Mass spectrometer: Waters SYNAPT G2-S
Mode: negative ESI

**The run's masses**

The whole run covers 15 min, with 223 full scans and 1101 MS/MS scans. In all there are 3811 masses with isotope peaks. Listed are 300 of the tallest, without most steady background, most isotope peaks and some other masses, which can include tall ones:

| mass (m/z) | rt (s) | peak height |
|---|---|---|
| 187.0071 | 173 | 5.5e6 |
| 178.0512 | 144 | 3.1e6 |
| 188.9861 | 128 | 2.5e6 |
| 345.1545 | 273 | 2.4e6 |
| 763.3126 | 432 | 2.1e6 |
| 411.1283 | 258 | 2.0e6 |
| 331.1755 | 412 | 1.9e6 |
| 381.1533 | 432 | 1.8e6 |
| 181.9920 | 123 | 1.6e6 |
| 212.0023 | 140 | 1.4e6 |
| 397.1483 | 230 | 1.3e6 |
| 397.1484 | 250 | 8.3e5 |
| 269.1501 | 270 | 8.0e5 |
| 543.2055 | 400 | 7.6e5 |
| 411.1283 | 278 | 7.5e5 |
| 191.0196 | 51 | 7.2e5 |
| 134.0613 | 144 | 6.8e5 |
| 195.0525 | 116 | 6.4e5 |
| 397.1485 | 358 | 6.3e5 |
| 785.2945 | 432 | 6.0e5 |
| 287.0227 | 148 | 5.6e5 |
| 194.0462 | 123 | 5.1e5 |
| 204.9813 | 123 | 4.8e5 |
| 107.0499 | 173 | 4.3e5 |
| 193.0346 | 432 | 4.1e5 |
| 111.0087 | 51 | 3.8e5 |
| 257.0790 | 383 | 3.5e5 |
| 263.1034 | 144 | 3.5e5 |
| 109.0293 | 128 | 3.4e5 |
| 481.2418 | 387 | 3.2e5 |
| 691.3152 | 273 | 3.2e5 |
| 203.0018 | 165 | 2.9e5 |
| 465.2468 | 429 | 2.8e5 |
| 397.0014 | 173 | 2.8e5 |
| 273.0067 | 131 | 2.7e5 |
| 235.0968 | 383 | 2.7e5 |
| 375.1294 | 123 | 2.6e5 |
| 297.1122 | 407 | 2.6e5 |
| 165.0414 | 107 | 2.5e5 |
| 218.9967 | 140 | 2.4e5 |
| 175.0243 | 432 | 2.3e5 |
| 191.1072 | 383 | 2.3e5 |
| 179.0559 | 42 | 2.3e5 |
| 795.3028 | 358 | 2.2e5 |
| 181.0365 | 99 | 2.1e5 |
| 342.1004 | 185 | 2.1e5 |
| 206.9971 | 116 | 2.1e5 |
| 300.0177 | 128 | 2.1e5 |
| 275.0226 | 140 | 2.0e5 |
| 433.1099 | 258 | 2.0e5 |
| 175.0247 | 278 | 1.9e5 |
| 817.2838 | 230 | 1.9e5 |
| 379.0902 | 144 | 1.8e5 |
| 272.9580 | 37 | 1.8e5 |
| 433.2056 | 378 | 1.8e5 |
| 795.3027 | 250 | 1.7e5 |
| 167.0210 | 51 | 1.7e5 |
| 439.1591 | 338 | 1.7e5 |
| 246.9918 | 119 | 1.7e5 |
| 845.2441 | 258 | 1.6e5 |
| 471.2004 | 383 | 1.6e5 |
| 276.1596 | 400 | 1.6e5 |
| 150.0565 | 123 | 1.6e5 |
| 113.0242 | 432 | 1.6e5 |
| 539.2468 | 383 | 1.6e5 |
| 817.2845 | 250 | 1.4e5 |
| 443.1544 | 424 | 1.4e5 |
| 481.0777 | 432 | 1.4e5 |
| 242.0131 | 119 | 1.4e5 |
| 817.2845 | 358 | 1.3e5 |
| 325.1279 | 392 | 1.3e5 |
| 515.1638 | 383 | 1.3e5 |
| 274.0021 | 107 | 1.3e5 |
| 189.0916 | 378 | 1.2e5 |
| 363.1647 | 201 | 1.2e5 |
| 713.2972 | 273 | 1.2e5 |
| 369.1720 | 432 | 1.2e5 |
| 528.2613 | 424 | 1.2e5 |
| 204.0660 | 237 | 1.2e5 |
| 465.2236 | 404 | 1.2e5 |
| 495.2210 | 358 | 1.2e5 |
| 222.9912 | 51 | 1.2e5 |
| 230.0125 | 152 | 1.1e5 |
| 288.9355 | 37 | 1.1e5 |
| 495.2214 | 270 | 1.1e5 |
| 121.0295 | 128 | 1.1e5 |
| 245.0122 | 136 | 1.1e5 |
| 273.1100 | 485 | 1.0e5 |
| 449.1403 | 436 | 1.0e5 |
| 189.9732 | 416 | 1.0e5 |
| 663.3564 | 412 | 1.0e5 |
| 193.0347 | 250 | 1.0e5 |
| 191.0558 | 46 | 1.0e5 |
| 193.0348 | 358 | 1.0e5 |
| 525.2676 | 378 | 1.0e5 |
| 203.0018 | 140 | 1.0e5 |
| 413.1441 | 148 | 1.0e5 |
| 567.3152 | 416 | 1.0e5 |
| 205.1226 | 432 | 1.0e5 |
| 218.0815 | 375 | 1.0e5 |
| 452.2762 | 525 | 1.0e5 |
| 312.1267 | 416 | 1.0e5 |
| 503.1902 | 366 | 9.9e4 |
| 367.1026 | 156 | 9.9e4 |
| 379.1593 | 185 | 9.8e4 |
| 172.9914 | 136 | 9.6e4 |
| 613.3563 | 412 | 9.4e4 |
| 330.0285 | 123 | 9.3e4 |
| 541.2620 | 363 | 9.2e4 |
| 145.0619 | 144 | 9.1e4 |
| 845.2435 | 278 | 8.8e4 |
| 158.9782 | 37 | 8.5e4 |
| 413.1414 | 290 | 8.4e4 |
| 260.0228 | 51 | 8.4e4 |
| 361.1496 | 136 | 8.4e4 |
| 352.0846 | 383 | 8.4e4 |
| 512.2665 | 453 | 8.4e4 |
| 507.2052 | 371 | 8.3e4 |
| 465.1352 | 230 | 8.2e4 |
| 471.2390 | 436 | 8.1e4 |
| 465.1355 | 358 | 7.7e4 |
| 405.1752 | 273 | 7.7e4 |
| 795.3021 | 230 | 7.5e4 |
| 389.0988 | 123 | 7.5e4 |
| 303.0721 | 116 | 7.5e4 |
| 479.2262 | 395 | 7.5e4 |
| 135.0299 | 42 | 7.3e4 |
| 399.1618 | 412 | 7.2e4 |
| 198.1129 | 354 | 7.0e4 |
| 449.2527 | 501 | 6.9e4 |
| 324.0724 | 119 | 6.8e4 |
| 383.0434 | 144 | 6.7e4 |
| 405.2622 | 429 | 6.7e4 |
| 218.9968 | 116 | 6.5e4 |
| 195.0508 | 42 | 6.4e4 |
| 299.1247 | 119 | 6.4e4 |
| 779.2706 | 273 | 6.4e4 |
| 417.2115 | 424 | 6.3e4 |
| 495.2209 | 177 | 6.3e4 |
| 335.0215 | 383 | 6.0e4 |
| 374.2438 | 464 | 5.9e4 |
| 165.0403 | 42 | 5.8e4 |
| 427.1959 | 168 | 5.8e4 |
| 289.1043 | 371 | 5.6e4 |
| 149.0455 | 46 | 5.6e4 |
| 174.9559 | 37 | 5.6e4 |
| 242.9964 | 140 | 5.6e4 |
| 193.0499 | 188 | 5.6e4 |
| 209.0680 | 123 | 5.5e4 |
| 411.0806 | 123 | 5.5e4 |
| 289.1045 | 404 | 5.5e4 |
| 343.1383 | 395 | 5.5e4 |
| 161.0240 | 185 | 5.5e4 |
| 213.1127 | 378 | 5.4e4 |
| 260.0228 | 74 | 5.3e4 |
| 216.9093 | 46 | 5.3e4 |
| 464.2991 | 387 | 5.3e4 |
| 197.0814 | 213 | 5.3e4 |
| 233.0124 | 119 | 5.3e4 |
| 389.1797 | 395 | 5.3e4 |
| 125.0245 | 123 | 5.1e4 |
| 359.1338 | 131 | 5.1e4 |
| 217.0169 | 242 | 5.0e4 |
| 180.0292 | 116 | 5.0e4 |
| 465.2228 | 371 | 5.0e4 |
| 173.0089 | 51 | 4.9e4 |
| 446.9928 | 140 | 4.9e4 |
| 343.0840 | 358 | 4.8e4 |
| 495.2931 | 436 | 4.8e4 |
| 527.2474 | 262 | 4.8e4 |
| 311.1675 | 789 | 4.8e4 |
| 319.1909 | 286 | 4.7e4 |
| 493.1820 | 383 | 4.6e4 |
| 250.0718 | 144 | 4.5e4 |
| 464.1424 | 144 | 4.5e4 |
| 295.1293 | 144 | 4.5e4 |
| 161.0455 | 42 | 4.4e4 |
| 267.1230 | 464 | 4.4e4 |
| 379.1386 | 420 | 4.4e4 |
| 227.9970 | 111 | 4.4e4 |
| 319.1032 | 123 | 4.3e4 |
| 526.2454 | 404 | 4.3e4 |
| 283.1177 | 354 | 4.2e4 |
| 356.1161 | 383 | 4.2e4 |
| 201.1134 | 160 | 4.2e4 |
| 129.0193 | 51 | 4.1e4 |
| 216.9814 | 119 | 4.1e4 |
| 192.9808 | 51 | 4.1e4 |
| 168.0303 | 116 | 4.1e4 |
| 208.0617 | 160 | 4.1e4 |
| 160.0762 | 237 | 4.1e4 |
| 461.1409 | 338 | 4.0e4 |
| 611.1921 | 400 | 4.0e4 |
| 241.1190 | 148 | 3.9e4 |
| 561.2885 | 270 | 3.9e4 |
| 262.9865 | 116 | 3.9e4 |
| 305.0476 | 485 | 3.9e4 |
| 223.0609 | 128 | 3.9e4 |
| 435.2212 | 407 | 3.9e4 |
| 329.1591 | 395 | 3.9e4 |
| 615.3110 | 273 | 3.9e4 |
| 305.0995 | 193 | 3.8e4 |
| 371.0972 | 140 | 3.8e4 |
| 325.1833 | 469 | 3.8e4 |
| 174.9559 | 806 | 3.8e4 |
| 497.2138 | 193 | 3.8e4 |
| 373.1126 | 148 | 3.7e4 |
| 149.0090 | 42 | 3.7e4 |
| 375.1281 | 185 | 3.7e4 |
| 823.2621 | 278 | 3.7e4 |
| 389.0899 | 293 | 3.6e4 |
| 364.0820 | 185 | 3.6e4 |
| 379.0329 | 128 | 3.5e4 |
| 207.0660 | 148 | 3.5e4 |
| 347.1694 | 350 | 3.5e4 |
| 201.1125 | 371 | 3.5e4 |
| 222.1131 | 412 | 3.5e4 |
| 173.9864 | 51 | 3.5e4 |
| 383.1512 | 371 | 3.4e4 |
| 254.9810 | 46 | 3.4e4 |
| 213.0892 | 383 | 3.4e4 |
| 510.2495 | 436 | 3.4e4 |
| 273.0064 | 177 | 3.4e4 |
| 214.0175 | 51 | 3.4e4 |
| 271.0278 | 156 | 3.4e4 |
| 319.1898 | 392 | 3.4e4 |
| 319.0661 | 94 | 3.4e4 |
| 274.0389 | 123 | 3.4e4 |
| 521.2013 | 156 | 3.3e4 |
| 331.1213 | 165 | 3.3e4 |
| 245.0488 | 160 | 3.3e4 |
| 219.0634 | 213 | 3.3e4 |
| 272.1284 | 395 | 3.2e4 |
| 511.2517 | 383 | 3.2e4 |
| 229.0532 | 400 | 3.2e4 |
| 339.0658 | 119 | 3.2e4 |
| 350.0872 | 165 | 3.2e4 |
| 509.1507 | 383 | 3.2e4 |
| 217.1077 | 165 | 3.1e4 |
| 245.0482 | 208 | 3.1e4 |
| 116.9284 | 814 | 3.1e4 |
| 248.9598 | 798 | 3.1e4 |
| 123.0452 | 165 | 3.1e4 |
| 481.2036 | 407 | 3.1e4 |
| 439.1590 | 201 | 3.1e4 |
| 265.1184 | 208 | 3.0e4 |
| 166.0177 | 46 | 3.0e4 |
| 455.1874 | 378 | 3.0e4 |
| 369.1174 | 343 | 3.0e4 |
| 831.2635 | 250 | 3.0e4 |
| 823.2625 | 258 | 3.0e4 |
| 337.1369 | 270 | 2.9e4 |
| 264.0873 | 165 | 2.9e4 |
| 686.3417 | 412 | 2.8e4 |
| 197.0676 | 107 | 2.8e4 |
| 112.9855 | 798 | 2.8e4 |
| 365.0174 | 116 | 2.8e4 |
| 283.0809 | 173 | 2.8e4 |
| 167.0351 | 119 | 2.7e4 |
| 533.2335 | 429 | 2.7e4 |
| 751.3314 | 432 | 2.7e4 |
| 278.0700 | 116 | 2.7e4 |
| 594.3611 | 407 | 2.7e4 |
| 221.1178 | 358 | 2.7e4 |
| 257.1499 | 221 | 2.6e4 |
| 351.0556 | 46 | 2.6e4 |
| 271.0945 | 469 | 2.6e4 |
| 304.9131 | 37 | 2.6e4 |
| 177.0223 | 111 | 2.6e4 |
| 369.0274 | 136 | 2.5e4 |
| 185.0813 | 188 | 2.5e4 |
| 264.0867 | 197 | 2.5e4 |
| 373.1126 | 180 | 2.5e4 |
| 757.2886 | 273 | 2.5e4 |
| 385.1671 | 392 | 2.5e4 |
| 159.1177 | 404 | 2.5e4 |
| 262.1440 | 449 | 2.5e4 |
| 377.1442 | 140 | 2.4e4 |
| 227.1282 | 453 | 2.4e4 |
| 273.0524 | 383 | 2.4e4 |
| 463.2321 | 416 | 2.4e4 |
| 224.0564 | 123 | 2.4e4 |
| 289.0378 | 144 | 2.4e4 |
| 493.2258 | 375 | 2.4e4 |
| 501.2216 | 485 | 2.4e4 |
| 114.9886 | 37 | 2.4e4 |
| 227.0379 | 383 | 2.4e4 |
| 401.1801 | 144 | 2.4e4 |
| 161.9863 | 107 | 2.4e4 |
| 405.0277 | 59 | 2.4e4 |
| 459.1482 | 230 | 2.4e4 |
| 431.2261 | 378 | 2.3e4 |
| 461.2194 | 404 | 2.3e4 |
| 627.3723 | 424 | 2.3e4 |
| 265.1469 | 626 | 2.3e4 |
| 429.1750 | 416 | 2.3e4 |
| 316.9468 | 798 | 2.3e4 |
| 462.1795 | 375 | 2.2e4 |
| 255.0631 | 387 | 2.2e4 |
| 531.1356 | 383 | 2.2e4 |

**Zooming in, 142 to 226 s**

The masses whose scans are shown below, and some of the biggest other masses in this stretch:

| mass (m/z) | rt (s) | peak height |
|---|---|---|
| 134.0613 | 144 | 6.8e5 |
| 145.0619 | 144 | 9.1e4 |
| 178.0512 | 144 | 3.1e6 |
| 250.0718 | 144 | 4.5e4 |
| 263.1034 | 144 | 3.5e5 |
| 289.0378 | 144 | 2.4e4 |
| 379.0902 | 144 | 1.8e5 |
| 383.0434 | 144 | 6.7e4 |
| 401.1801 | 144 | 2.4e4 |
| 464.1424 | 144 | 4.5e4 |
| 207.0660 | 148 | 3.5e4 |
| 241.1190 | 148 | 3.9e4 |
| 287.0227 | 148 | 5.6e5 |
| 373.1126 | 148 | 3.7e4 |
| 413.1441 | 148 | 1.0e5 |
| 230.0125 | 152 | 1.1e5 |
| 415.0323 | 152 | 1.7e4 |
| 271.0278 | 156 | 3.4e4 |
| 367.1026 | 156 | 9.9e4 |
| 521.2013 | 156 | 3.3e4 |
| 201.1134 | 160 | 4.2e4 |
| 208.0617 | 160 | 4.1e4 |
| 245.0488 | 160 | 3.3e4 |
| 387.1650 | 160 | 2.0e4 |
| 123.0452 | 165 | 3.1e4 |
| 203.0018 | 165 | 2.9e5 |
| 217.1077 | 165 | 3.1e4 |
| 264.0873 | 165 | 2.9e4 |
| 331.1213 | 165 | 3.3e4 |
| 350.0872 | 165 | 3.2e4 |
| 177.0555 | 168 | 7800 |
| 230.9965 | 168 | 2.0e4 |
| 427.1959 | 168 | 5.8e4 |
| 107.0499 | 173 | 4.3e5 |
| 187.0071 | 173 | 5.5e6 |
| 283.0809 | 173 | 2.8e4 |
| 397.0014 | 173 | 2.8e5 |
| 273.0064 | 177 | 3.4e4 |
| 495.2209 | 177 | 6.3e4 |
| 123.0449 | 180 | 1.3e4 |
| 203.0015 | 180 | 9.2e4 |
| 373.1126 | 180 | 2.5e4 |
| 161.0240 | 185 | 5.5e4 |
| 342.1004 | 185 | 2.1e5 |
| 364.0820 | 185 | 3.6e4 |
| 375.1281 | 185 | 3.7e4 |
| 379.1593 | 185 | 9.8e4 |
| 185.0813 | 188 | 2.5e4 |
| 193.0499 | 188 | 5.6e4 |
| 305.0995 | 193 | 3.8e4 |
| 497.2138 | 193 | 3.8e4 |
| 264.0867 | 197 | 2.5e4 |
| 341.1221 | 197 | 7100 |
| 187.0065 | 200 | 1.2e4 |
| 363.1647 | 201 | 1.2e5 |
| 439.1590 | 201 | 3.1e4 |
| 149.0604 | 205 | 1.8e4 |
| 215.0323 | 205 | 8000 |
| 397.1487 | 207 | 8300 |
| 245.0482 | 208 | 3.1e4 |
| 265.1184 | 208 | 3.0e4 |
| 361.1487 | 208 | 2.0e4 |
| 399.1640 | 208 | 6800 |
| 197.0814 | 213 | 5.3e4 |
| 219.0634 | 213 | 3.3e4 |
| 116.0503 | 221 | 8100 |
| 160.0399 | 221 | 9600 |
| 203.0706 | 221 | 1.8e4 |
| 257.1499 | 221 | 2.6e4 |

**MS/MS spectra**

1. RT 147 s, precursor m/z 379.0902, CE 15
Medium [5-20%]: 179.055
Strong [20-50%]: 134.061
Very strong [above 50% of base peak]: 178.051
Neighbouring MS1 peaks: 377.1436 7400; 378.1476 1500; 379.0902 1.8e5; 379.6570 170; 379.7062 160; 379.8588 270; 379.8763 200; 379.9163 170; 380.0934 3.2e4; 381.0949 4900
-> C18H14F3N2O4-; most likely C18H15F3N2O4 as [M-H]-. No structure assigned.

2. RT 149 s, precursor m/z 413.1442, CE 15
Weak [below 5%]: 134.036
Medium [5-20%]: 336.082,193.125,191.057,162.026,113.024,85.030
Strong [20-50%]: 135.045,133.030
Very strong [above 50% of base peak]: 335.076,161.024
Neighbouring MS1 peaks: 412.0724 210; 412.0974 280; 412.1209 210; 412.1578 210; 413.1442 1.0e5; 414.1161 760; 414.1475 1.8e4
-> C19H25O10-; most likely C19H26O10 as [M-H]-. No structure assigned.
Ranked candidates for C19H26O10 [M-H]-: CC(CCO)OC1OC(COC(=O)C=Cc2ccc(O)c(O)c2)C(O)C(O)C1O (in silico), p=0.06; CC(O)C(C)OC1OC(COC(=O)C=Cc2ccc(O)c(O)c2)C(O)C(O)C1O (in silico), p=0.05; other, p=0.89

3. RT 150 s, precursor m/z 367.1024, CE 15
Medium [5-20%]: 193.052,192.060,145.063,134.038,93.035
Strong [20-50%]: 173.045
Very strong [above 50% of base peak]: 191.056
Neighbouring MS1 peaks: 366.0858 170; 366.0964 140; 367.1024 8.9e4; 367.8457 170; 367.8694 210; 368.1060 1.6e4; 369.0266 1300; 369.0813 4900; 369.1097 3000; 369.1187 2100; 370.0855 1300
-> Neutral losses: C10H8O3 (a feruloyl unit) to 191.056. Marker ions: 191.056 quinate. [M-H]- of C17H20O9. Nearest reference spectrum 3-O-Feruloylquinic acid, COc1cc(C=CC(=O)OC2CC(O)(C(=O)O)CC(O)C2O)ccc1O; the fit is partial, so an isomer is as likely. Alternative with the same formula: 4-Feruloylquinic acid (COc1cc(C=CC(=O)OC2C(O)CC(O)(C(=O)O)CC2O)ccc1O).

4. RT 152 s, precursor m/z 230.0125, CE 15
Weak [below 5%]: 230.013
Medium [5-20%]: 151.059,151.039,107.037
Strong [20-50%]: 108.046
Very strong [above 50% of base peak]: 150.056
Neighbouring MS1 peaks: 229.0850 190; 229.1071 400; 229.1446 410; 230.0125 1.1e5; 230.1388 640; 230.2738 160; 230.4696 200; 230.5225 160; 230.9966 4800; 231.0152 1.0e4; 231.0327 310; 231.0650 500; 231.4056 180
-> Assigned product ions: 150.056 C8H8NO2-, 108.046 C6H6NO-. C8H8NO5S-; most likely C8H9NO5S as [M-H]-. No structure assigned.
Ranked candidates for C8H9NO5S [M-H]-: (3-acetamidophenyl) hydrogen sulfate, CC(=O)Nc1cccc(OS(=O)(=O)O)c1, p=0.10; Captan SO3, O=C1N=C(OS(=O)(=O)O)C2CC=CCC12, p=0.06; NC(=O)Cc1cccc(OS(=O)(=O)O)c1 (in silico), p=0.05; other, p=0.79

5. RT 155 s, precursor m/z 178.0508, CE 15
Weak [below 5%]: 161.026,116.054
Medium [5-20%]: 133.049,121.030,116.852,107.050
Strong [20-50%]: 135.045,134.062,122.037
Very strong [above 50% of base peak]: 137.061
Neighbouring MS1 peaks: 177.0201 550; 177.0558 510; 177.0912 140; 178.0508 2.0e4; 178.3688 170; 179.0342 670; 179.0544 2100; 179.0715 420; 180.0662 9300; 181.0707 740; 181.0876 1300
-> Fragments: 135.045 C8H7O2-, 134.062 C8H8NO-. Composition C9H8NO3-; not identified further. Some main peaks are unassigned, so the spectrum may be mixed.

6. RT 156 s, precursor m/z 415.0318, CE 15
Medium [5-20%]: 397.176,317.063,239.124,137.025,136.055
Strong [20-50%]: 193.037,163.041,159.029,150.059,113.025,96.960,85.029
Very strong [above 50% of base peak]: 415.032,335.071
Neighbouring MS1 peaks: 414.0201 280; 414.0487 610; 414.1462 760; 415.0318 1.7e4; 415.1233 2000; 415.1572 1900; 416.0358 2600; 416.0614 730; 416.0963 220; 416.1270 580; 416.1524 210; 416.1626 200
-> Composition C14H16NaO11S-; not identified further. This ion alone may not settle the call.

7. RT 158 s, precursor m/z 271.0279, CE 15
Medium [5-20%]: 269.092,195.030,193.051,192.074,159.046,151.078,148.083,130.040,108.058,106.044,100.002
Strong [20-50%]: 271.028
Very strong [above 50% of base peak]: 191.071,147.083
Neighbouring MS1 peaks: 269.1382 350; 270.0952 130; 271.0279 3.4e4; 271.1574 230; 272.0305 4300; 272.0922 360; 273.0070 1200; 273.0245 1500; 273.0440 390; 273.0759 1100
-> Assigned ions: 193.051 C10H9O4-, 191.071 C11H11O3-, 159.046 C10H7O2-, 151.078 C9H11O2-. Ion formula probably C11H11O6S-.

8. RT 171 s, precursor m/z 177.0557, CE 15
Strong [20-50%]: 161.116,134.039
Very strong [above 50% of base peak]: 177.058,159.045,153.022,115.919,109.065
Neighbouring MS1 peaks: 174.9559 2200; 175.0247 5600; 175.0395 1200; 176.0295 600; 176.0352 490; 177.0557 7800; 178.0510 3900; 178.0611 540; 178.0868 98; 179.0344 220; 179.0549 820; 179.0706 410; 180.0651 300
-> C10H9O3-; most likely C10H10O3 as [M-H]-. No structure assigned.
Ranked candidates for C10H10O3 [M-H]-: Isosclerone, O=C1CCC(O)c2cccc(O)c21, p=0.26; other, p=0.74

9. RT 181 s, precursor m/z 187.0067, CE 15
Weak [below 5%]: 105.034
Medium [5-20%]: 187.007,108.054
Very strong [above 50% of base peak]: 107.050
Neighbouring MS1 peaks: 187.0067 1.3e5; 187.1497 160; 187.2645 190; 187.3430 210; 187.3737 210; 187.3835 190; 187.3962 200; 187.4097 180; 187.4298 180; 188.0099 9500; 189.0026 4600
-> Peaks explained: 107.050 C7H7O-, 105.034 C7H5O-. Composition C7H7O4S-; not identified further.

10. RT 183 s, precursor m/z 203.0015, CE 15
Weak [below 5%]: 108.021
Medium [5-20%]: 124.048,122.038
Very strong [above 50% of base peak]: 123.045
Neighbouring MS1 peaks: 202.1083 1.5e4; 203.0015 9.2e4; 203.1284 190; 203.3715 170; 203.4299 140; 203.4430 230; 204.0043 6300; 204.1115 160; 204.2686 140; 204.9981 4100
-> C7H7O5S-; most likely C7H8O5S as [M-H]-. No structure assigned.
Ranked candidates for C7H8O5S [M-H]-: 2-Methoxyphenol sulfate, COc1ccccc1OS(=O)(=O)O, p=0.26; 3-Methoxyphenol sulfate, COc1cccc(OS(=O)(=O)O)c1, p=0.07; other, p=0.67

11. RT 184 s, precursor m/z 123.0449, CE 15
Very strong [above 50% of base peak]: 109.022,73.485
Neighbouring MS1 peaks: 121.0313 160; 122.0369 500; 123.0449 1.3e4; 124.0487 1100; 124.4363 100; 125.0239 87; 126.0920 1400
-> Appears at about the same time as scan 10, which has this ion among its fragments, so it may be a piece broken off in the ion source. Going by this scan only: Ion formula probably C7H7O2-. May be an in-source fragment.

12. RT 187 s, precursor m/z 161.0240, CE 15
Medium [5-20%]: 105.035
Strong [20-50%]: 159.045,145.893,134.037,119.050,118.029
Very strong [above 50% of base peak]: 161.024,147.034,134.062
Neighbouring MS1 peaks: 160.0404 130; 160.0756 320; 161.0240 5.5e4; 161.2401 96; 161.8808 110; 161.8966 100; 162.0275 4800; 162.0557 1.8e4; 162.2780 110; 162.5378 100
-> Ion formula probably C9H5O3-. Some main peaks are unassigned, so the spectrum may be mixed.

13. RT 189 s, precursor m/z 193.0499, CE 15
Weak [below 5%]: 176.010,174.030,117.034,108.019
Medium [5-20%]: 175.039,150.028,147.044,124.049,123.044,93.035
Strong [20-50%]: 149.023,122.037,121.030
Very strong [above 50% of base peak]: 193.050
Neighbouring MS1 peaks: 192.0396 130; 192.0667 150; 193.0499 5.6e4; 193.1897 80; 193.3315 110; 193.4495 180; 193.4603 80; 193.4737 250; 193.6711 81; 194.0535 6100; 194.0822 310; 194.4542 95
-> Composition C10H9O4-; not identified further.

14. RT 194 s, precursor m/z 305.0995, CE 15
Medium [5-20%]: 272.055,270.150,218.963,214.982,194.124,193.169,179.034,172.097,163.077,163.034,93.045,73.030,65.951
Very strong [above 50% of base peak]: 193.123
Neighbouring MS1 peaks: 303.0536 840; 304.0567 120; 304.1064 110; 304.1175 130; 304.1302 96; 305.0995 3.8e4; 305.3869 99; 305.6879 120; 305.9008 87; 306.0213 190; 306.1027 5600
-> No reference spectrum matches. Ranked ion formulas (unconfirmed): C12H21N2O3S2-, score 0.15.

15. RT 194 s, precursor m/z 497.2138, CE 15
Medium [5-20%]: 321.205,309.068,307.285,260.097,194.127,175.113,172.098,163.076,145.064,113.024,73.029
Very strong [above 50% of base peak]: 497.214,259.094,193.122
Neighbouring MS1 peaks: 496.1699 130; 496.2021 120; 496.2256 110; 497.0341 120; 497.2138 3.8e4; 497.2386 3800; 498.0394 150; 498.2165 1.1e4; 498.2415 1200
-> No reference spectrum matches. Ranked ion formulas (unconfirmed): C23H33N2O10-, score 0.18.

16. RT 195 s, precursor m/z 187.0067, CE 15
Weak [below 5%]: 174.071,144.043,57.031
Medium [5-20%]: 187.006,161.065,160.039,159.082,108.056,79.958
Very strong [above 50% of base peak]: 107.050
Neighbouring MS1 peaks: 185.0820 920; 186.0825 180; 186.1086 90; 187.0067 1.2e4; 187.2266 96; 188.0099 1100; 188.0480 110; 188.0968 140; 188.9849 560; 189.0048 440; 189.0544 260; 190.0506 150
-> C7H7O4S-; most likely C7H8O4S as [M-H]-. No structure assigned.
Ranked candidates for C7H8O4S [M-H]-: p-Cresol sulfate, Cc1ccc(OS(=O)(=O)O)cc1, p=0.29; o-cresol sulfate, Cc1ccccc1OS(=O)(=O)O, p=0.14; 1-methyl-4-oxocyclohexa-2,5-diene-1-sulfonic acid, CC1(S(=O)(=O)O)C=CC(=O)C=C1, p=0.08; other, p=0.49

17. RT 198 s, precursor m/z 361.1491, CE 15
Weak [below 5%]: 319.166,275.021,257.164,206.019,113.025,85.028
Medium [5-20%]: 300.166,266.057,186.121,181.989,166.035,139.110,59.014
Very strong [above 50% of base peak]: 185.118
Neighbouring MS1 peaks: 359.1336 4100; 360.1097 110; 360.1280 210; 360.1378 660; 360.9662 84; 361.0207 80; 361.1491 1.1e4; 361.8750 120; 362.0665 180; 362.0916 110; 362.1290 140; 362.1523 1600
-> Fragment formulas: 185.118 C10H17O3-, 113.025 C5H5O3-, 59.014 C2H3O2-. C16H25O9-; most likely C16H26O9 as [M-H]-. No structure assigned.

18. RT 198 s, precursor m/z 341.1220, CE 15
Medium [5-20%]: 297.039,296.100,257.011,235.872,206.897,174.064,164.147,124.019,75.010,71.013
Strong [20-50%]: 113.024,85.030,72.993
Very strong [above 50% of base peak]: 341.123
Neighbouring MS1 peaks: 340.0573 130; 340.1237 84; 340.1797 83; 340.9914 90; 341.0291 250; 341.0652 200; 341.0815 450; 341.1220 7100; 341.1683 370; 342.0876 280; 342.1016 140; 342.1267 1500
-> Ion formula probably C16H21O8-. This scan alone may not settle the call.

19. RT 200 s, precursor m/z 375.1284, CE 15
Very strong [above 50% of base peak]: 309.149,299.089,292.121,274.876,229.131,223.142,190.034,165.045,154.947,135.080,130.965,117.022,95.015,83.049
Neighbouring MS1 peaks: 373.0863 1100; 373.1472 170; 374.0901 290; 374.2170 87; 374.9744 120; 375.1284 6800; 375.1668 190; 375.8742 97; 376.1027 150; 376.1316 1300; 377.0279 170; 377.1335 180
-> Ion formula probably C16H23O10-. This scan alone may not settle the call. Some main peaks are unassigned, so the spectrum may be mixed.

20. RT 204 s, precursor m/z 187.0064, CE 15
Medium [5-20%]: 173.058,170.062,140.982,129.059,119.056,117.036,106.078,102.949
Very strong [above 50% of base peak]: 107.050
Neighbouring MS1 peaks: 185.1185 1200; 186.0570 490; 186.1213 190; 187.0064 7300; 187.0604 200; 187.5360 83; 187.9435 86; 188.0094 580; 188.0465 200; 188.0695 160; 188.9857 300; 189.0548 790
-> C7H7O4S-; most likely C7H8O4S as [M-H]-. No structure assigned.
Ranked candidates for C7H8O4S [M-H]-: p-Cresol sulfate, Cc1ccc(OS(=O)(=O)O)cc1, p=0.35; o-cresol sulfate, Cc1ccccc1OS(=O)(=O)O, p=0.05; other, p=0.60

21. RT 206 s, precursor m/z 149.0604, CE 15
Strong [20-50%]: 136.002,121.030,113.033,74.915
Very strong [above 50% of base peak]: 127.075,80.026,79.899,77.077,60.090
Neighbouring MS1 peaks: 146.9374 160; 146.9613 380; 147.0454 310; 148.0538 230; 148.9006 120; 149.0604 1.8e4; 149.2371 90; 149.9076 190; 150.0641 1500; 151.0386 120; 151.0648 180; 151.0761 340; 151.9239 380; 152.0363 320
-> C9H9O2-; most likely C9H10O2 as [M-H]-. No structure assigned. Some main peaks are unassigned, so the spectrum may be mixed.

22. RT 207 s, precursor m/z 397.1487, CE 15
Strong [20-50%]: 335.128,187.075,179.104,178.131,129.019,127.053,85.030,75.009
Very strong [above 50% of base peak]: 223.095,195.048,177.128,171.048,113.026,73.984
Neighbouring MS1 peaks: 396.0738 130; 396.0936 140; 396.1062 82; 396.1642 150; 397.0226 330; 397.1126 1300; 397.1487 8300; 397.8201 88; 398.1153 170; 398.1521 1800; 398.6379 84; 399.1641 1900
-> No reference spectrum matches. No confident formula.

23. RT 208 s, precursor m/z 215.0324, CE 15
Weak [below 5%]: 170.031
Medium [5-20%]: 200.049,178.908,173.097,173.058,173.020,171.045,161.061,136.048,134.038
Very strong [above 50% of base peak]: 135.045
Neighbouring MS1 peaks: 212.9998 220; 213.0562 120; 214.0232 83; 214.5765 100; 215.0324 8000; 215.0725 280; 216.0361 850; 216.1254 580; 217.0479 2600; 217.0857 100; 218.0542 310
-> Ion formula probably C10H8NaO4-. This ion alone may not settle the call.

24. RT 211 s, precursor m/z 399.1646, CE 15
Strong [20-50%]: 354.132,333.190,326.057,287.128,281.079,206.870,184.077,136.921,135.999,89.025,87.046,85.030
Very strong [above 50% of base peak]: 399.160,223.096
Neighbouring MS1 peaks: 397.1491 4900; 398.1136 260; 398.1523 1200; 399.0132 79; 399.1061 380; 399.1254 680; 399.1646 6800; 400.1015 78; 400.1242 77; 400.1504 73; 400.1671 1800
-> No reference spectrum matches. No confident formula.

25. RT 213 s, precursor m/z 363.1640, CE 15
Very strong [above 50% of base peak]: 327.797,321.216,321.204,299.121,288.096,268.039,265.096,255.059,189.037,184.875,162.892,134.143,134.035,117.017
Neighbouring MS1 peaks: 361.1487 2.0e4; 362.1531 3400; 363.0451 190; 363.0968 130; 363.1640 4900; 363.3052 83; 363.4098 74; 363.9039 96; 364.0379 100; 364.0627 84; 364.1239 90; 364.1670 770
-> Ion formula probably C16H27O9-. This scan alone may not settle the call. Some main peaks are unassigned, so the spectrum may be mixed.

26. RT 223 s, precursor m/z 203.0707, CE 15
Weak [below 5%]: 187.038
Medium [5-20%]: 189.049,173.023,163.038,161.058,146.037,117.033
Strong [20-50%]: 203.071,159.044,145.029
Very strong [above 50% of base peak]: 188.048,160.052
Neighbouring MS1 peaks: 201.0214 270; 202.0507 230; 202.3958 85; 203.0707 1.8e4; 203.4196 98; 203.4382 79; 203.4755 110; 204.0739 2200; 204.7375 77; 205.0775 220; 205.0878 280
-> Fragments: 159.044 C10H7O2-, 145.029 C9H5O2-. C12H11O3-; most likely C12H12O3 as [M-H]-. No structure assigned.

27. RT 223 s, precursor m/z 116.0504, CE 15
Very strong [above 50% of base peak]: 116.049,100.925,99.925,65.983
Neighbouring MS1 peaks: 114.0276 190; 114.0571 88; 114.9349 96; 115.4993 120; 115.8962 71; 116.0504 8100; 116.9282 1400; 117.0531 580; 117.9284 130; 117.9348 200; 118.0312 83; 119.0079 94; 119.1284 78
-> Ion formula probably C8H6N-. Some main peaks are unassigned, so the spectrum may be mixed.

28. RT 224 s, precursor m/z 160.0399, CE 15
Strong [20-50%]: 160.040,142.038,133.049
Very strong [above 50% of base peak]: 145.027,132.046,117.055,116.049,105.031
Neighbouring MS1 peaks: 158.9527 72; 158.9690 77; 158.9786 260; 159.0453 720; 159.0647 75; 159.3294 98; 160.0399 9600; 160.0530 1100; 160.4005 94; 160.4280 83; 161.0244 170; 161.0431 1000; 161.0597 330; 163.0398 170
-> C9H6NO2-; most likely C9H7NO2 as [M-H]-. No structure assigned. Some main peaks are unassigned, so the spectrum may be mixed.

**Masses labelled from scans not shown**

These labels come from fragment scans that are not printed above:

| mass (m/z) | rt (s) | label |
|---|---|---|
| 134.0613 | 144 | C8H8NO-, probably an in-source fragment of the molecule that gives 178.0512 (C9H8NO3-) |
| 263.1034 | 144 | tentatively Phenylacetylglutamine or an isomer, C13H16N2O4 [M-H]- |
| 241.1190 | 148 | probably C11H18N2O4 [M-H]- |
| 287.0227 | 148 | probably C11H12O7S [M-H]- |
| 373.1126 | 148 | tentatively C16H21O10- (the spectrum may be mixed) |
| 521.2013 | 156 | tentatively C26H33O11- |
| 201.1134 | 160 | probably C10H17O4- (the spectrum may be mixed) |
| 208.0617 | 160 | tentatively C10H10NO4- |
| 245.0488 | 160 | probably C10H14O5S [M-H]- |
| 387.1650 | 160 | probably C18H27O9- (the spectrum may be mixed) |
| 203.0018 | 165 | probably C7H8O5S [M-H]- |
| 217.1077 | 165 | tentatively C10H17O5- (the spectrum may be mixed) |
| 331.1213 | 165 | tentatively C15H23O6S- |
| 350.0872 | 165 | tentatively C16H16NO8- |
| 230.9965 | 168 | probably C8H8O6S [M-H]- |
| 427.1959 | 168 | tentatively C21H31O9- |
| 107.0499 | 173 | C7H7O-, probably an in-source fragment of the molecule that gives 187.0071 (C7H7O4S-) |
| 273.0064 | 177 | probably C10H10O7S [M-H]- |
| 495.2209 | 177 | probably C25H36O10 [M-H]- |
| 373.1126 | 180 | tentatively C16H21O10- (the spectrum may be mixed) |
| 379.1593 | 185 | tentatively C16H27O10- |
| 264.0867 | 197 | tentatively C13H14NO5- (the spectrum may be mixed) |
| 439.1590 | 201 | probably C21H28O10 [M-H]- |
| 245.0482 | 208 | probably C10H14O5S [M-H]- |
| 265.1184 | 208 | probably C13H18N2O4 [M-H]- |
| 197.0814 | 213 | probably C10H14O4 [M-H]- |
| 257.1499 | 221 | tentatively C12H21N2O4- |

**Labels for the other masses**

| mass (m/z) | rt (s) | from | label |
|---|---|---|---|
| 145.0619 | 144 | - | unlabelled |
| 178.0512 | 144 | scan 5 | probably C9H8NO3- (the spectrum may be mixed) |
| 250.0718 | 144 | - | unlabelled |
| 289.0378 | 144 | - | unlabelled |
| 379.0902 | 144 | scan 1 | probably C18H15F3N2O4 [M-H]- |
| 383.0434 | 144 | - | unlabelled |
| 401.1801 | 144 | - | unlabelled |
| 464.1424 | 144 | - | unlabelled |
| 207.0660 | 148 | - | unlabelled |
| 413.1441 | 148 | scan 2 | probably C19H26O10 [M-H]- |
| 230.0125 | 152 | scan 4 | probably C8H9NO5S [M-H]- |
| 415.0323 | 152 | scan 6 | probably C14H16NaO11S- |
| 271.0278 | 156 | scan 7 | tentatively C11H11O6S- |
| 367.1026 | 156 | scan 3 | tentatively 3-O-Feruloylquinic acid or an isomer, C17H20O9 [M-H]- |
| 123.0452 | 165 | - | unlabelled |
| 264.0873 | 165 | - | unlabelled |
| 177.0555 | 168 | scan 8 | probably C10H10O3 [M-H]- |
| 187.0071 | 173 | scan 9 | C7H7O4S- |
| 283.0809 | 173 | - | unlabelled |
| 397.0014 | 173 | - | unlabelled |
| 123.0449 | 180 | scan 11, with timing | C7H7O2-, probably an in-source fragment of the molecule that gives 203.0015 (C7H8O5S) |
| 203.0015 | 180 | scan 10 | probably C7H8O5S [M-H]- |
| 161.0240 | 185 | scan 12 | tentatively C9H5O3- (the spectrum may be mixed) |
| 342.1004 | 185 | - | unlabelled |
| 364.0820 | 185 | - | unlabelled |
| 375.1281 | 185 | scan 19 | tentatively C16H23O10- (the spectrum may be mixed) |
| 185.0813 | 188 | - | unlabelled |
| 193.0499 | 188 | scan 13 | C10H9O4- |
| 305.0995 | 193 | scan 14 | unlabelled |
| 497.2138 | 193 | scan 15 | unlabelled |
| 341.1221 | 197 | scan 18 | tentatively C16H21O8- |
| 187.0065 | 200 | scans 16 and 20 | probably C7H8O4S [M-H]- |
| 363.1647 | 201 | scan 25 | tentatively C16H27O9- (the spectrum may be mixed) |
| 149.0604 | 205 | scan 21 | probably C9H10O2 [M-H]- (the spectrum may be mixed) |
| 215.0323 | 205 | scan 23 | tentatively C10H8NaO4- |
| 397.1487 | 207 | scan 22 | unlabelled |
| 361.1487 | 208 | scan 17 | probably C16H26O9 [M-H]- |
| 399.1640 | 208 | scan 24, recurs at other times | unlabelled (perhaps background, or a peak's tail) |
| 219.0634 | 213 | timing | probably [M+Na-2H]- of the molecule that gives 197.0814 (C10H14O4) |
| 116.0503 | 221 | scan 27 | tentatively C8H6N- (the spectrum may be mixed) |
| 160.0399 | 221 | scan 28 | probably C9H7NO2 [M-H]- (the spectrum may be mixed) |
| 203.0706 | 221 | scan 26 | probably C12H12O3 [M-H]- |

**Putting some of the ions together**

- At 180 s, 2 masses probably come from one molecule, C7H8O5S: 203.0015 [M-H]- and 123.0449 fragment.
- At 213 s, 2 masses probably come from one molecule, C10H14O4: 197.0814 [M-H]- and 219.0634 [M+Na-2H]-.